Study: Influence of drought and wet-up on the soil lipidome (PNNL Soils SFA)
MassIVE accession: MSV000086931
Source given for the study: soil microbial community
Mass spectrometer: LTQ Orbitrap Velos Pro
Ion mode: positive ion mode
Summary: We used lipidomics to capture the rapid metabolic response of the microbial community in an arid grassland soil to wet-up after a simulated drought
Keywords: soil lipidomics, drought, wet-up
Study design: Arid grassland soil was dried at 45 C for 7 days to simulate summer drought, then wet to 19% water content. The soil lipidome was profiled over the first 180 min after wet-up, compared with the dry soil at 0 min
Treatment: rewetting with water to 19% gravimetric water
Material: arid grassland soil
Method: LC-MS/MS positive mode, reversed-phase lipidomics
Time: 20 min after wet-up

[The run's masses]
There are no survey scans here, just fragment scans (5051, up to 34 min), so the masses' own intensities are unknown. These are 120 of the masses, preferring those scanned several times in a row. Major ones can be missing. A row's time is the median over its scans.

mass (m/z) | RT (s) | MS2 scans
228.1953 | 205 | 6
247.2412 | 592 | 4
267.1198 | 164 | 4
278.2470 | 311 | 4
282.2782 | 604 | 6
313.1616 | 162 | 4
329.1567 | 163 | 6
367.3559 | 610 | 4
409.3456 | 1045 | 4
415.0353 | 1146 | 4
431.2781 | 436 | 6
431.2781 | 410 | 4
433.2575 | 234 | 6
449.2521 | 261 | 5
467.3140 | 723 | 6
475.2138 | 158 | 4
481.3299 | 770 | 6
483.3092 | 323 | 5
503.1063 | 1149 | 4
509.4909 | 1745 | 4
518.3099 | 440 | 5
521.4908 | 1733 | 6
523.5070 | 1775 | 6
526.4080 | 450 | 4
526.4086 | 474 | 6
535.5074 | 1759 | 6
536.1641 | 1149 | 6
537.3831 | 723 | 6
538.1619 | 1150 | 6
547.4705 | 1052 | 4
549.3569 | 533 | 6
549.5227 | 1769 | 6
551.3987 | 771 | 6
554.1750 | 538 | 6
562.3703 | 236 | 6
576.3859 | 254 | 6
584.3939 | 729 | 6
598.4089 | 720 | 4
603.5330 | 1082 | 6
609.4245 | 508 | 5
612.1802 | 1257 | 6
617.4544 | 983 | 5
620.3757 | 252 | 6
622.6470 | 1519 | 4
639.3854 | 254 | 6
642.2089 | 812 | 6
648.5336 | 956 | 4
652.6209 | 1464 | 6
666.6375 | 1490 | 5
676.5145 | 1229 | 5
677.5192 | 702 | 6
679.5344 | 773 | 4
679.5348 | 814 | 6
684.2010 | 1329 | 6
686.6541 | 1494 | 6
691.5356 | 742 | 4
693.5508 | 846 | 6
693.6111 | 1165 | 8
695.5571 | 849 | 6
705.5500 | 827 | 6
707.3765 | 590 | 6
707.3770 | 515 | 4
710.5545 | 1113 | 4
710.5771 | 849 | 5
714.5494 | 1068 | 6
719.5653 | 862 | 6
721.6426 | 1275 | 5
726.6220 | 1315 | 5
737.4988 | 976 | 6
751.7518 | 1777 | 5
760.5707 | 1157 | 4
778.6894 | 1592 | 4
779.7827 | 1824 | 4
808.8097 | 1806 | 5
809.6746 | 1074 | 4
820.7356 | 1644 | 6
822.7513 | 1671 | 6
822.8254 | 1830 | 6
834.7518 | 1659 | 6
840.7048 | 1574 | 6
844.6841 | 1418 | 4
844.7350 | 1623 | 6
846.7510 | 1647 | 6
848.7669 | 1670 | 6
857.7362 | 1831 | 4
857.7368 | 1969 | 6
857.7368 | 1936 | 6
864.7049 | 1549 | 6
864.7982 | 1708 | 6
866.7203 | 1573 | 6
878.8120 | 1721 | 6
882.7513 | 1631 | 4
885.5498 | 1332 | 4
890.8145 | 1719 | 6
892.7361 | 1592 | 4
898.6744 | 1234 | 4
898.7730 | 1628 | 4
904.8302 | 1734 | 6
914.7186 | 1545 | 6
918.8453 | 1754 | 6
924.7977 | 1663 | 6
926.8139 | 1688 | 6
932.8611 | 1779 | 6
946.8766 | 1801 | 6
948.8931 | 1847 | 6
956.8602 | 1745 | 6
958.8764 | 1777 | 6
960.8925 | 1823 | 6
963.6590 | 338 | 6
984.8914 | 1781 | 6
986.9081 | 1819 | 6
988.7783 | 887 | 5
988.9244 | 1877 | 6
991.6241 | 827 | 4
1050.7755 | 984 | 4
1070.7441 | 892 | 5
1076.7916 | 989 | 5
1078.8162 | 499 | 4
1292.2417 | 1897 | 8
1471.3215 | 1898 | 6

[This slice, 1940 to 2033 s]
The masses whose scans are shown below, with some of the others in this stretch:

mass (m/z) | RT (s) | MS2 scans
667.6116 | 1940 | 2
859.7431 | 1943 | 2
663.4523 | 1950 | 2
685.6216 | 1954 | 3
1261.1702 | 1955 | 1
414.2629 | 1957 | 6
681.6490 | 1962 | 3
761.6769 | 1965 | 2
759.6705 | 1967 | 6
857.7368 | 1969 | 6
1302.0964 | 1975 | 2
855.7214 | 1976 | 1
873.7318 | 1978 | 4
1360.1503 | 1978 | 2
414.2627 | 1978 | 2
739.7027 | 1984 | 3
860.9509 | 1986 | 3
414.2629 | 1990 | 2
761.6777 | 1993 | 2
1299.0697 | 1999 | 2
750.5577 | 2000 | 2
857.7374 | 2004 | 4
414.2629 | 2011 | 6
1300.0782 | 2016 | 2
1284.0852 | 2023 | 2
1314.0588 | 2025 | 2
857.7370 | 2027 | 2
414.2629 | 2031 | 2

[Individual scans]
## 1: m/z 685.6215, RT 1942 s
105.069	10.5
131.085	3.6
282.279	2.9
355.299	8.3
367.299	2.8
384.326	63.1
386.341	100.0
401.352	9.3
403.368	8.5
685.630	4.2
Tentative composition C44H81N2O3+. Estimated probability 0.67.
Assigned peaks: 105.069 C8H9+; 355.299 C25H39O+; 384.326 C26H42NO+; 386.341 C26H44NO+; 401.352 C26H45N2O+; 403.368 C26H47N2O+
Chance of each structure for C44H80N2O3 [M+H]+: 0.15 CCCCCCCCCCCCCCCCCC(=O)NCc1cccc(CNC(=O)CCCCCCCCCCC(O)CCCCCC)c1; 0.04 CCCCCCCCCCCCCCCCCC(=O)NCc1ccc(CNC(=O)CCCCCCCCCCC(O)CCCCCC)cc1 (in silico); 0.81 other

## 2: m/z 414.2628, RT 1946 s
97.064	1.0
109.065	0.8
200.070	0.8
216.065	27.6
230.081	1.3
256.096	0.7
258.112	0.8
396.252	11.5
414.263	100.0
Likely formula C25H35NO4 ([M+H]+, ion C25H36NO4+). Estimated probability 0.99.
Assigned peaks: 216.065 C12H10NO3+; 230.081 C13H12NO3+; 396.252 C25H34NO3+; 414.263 precursor
Chance of each structure for C25H35NO4 [M+H]+: 0.21 CCC(C)CC(C)CCC1CCCC(c2c(O)c(-c3ccc(O)cc3)c[nH]c2=O)O1; 0.04 CCC(C)CC(C)CCC1CCCC(c2c(O)c(-c3ccccc3)cn(O)c2=O)O1 (in silico); 0.75 other

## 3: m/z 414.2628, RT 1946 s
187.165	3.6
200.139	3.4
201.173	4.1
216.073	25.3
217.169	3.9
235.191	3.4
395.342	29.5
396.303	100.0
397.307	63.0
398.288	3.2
The ion is C25H36NO4+. This scan alone may not settle the call. Much of the strong signal is not assigned to this ion.

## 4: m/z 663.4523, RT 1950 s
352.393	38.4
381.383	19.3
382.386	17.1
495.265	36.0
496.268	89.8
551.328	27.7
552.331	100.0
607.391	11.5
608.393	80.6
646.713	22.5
The ion is C42H64O4P+. Much of the strong signal is not assigned to this ion.

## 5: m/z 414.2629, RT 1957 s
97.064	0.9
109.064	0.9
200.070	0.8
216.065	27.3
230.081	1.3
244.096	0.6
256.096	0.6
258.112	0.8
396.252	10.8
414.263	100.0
Likely formula C25H35NO4 ([M+H]+, ion C25H36NO4+). Estimated probability 0.99.
Assigned peaks: 216.065 C12H10NO3+; 230.081 C13H12NO3+; 396.252 C25H34NO3+; 414.263 precursor
Chance of each structure for C25H35NO4 [M+H]+: 0.21 CCC(C)CC(C)CCC1CCCC(c2c(O)c(-c3ccc(O)cc3)c[nH]c2=O)O1; 0.04 CCC(C)CC(C)CCC1CCCC(c2c(O)c(-c3ccccc3)cn(O)c2=O)O1 (in silico); 0.75 other

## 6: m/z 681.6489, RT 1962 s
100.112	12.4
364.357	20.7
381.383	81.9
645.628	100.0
Tentatively CCCCCCC(O)CCCCCCCCCCC(=O)NCCCCCCNC(=O)CCCCCCCCCCC(O)CCCCCC or a related isomer (C42H84N2O4, [M+H]+). Estimated probability 0.58. Likely class: Fatty Acyls.
Assigned peaks: 100.112 C6H14N+; 364.357 C24H46NO+; 381.383 C24H49N2O+; 645.628 C42H81N2O2+

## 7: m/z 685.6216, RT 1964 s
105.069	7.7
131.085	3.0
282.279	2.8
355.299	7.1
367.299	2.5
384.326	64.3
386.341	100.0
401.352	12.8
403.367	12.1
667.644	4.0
Tentative composition C44H81N2O3+. Estimated probability 0.67.
Assigned peaks: 105.069 C8H9+; 355.299 C25H39O+; 384.326 C26H42NO+; 386.341 C26H44NO+; 401.352 C26H45N2O+; 403.367 C26H47N2O+
Chance of each structure for C44H80N2O3 [M+H]+: 0.15 CCCCCCCCCCCCCCCCCC(=O)NCc1cccc(CNC(=O)CCCCCCCCCCC(O)CCCCCC)c1; 0.04 CCCCCCCCCCCCCCCCCC(=O)NCc1ccc(CNC(=O)CCCCCCCCCCC(O)CCCCCC)cc1 (in silico); 0.81 other

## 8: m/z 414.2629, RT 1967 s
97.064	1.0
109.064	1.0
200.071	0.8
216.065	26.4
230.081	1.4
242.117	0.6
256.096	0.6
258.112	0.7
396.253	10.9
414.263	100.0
Likely formula C25H35NO4 ([M+H]+, ion C25H36NO4+). Estimated probability 0.99.
Assigned peaks: 216.065 C12H10NO3+; 230.081 C13H12NO3+; 396.253 C25H34NO3+; 414.263 precursor
Chance of each structure for C25H35NO4 [M+H]+: 0.21 CCC(C)CC(C)CCC1CCCC(c2c(O)c(-c3ccc(O)cc3)c[nH]c2=O)O1; 0.04 CCC(C)CC(C)CCC1CCCC(c2c(O)c(-c3ccccc3)cn(O)c2=O)O1 (in silico); 0.75 other

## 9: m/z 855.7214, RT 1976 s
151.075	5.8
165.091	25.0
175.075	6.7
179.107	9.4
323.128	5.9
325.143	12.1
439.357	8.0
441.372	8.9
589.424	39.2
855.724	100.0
Small ions: 165.091 C10H13O2+, 151.075 C9H11O2+.

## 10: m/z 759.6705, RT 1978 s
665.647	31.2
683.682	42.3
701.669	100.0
Ranked ion formulas (unconfirmed): C44H92N2O5P+ 0.10.

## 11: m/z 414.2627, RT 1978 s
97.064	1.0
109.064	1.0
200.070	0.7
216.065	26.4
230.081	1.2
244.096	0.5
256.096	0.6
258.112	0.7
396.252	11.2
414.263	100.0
Likely formula C25H35NO4 ([M+H]+, ion C25H36NO4+). Estimated probability 0.99.
Assigned peaks: 216.065 C12H10NO3+; 230.081 C13H12NO3+; 396.252 C25H34NO3+; 414.263 precursor
Chance of each structure for C25H35NO4 [M+H]+: 0.21 CCC(C)CC(C)CCC1CCCC(c2c(O)c(-c3ccc(O)cc3)c[nH]c2=O)O1; 0.04 CCC(C)CC(C)CCC1CCCC(c2c(O)c(-c3ccccc3)cn(O)c2=O)O1 (in silico); 0.75 other

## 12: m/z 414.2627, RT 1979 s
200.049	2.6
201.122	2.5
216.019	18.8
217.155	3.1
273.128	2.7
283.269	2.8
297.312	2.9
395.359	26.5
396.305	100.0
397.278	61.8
The ion is C25H36NO4+. This scan alone may not settle the call. Much of the strong signal is not assigned to this ion.

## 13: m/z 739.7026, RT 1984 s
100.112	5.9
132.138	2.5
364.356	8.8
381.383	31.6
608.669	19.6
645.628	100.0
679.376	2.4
Ranked ion formulas (unconfirmed): C49H91N2O2+ 0.52. Assuming C49H91N2O2+: fragments: 645.628 C42H81N2O2+, 608.669 C41H86NO+, 381.383 C24H49N2O+, 364.356 C24H46NO+, 100.112 C6H14N+.

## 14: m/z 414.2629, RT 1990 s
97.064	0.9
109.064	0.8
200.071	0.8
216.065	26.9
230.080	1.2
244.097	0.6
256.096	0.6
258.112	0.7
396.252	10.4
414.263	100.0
Likely formula C25H35NO4 ([M+H]+, ion C25H36NO4+). Estimated probability 0.99.
Assigned peaks: 216.065 C12H10NO3+; 230.080 C13H12NO3+; 396.252 C25H34NO3+; 414.263 precursor
Chance of each structure for C25H35NO4 [M+H]+: 0.21 CCC(C)CC(C)CCC1CCCC(c2c(O)c(-c3ccc(O)cc3)c[nH]c2=O)O1; 0.04 CCC(C)CC(C)CCC1CCCC(c2c(O)c(-c3ccccc3)cn(O)c2=O)O1 (in silico); 0.75 other

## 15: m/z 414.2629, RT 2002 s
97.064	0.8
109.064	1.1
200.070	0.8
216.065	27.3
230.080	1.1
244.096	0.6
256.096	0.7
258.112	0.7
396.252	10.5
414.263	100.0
Likely formula C25H35NO4 ([M+H]+, ion C25H36NO4+). Estimated probability 0.99.
Assigned peaks: 216.065 C12H10NO3+; 396.252 C25H34NO3+; 414.263 precursor
Chance of each structure for C25H35NO4 [M+H]+: 0.21 CCC(C)CC(C)CCC1CCCC(c2c(O)c(-c3ccc(O)cc3)c[nH]c2=O)O1; 0.04 CCC(C)CC(C)CCC1CCCC(c2c(O)c(-c3ccccc3)cn(O)c2=O)O1 (in silico); 0.75 other

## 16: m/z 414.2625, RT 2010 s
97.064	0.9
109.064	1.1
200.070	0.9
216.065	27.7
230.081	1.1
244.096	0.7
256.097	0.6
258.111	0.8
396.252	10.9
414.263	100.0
Likely formula C25H35NO4 ([M+H]+, ion C25H36NO4+). Estimated probability 0.99.
Assigned peaks: 109.064 C7H9O+; 216.065 C12H10NO3+; 230.081 C13H12NO3+; 396.252 C25H34NO3+; 414.263 precursor
Chance of each structure for C25H35NO4 [M+H]+: 0.21 CCC(C)CC(C)CCC1CCCC(c2c(O)c(-c3ccc(O)cc3)c[nH]c2=O)O1; 0.04 CCC(C)CC(C)CCC1CCCC(c2c(O)c(-c3ccccc3)cn(O)c2=O)O1 (in silico); 0.75 other

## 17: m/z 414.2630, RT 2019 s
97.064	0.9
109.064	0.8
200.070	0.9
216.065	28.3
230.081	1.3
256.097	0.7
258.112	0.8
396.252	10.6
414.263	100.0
Likely formula C25H35NO4 ([M+H]+, ion C25H36NO4+). Estimated probability 0.99.
Assigned peaks: 216.065 C12H10NO3+; 230.081 C13H12NO3+; 396.252 C25H34NO3+; 414.263 precursor
Chance of each structure for C25H35NO4 [M+H]+: 0.21 CCC(C)CC(C)CCC1CCCC(c2c(O)c(-c3ccc(O)cc3)c[nH]c2=O)O1; 0.04 CCC(C)CC(C)CCC1CCCC(c2c(O)c(-c3ccccc3)cn(O)c2=O)O1 (in silico); 0.75 other

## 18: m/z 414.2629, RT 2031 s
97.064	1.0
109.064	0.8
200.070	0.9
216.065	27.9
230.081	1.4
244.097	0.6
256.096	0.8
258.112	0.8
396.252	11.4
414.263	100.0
Likely formula C25H35NO4 ([M+H]+, ion C25H36NO4+). Estimated probability 0.99.
Assigned peaks: 216.065 C12H10NO3+; 230.081 C13H12NO3+; 396.252 C25H34NO3+; 414.263 precursor
Chance of each structure for C25H35NO4 [M+H]+: 0.21 CCC(C)CC(C)CCC1CCCC(c2c(O)c(-c3ccc(O)cc3)c[nH]c2=O)O1; 0.04 CCC(C)CC(C)CCC1CCCC(c2c(O)c(-c3ccccc3)cn(O)c2=O)O1 (in silico); 0.75 other

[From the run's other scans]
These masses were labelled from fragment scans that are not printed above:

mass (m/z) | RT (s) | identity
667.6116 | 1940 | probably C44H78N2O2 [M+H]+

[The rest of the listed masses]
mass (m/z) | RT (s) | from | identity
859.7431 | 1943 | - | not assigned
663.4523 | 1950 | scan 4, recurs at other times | probably C42H64O4P+ (the spectrum may be mixed) (perhaps background, or a peak's tail)
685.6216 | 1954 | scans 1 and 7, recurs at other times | tentatively C44H81N2O3+ (perhaps background, or a peak's tail)
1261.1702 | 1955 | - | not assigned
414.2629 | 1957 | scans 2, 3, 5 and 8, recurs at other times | probably C25H35NO4 [M+H]+ (perhaps background, or a peak's tail)
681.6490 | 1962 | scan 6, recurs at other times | tentatively CCCCCCC(O)CCCCCCCCCCC(=O)NCCCCCCNC(=O)CCCCCCCCCCC(O)CCCCCC or an isomer, C42H84N2O4 [M+H]+, usually a lab contaminant (perhaps background, or a peak's tail)
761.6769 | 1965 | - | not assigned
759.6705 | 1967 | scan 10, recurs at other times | not assigned (perhaps background, or a peak's tail)
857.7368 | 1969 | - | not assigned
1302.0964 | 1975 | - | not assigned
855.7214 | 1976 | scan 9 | not assigned
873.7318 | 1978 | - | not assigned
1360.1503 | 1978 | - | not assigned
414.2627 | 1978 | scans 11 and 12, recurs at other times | probably C25H35NO4 [M+H]+ (perhaps background, or a peak's tail)
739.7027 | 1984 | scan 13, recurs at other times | not assigned (perhaps background, or a peak's tail)
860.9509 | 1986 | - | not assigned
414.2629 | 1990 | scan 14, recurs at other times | probably C25H35NO4 [M+H]+ (perhaps background, or a peak's tail)
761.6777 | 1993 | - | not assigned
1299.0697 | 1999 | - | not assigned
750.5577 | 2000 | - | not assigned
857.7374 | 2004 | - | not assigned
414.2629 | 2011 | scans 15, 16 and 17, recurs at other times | probably C25H35NO4 [M+H]+ (perhaps background, or a peak's tail)
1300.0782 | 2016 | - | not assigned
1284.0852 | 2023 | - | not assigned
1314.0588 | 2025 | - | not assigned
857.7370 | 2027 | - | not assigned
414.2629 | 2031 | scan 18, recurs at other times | probably C25H35NO4 [M+H]+ (perhaps background, or a peak's tail)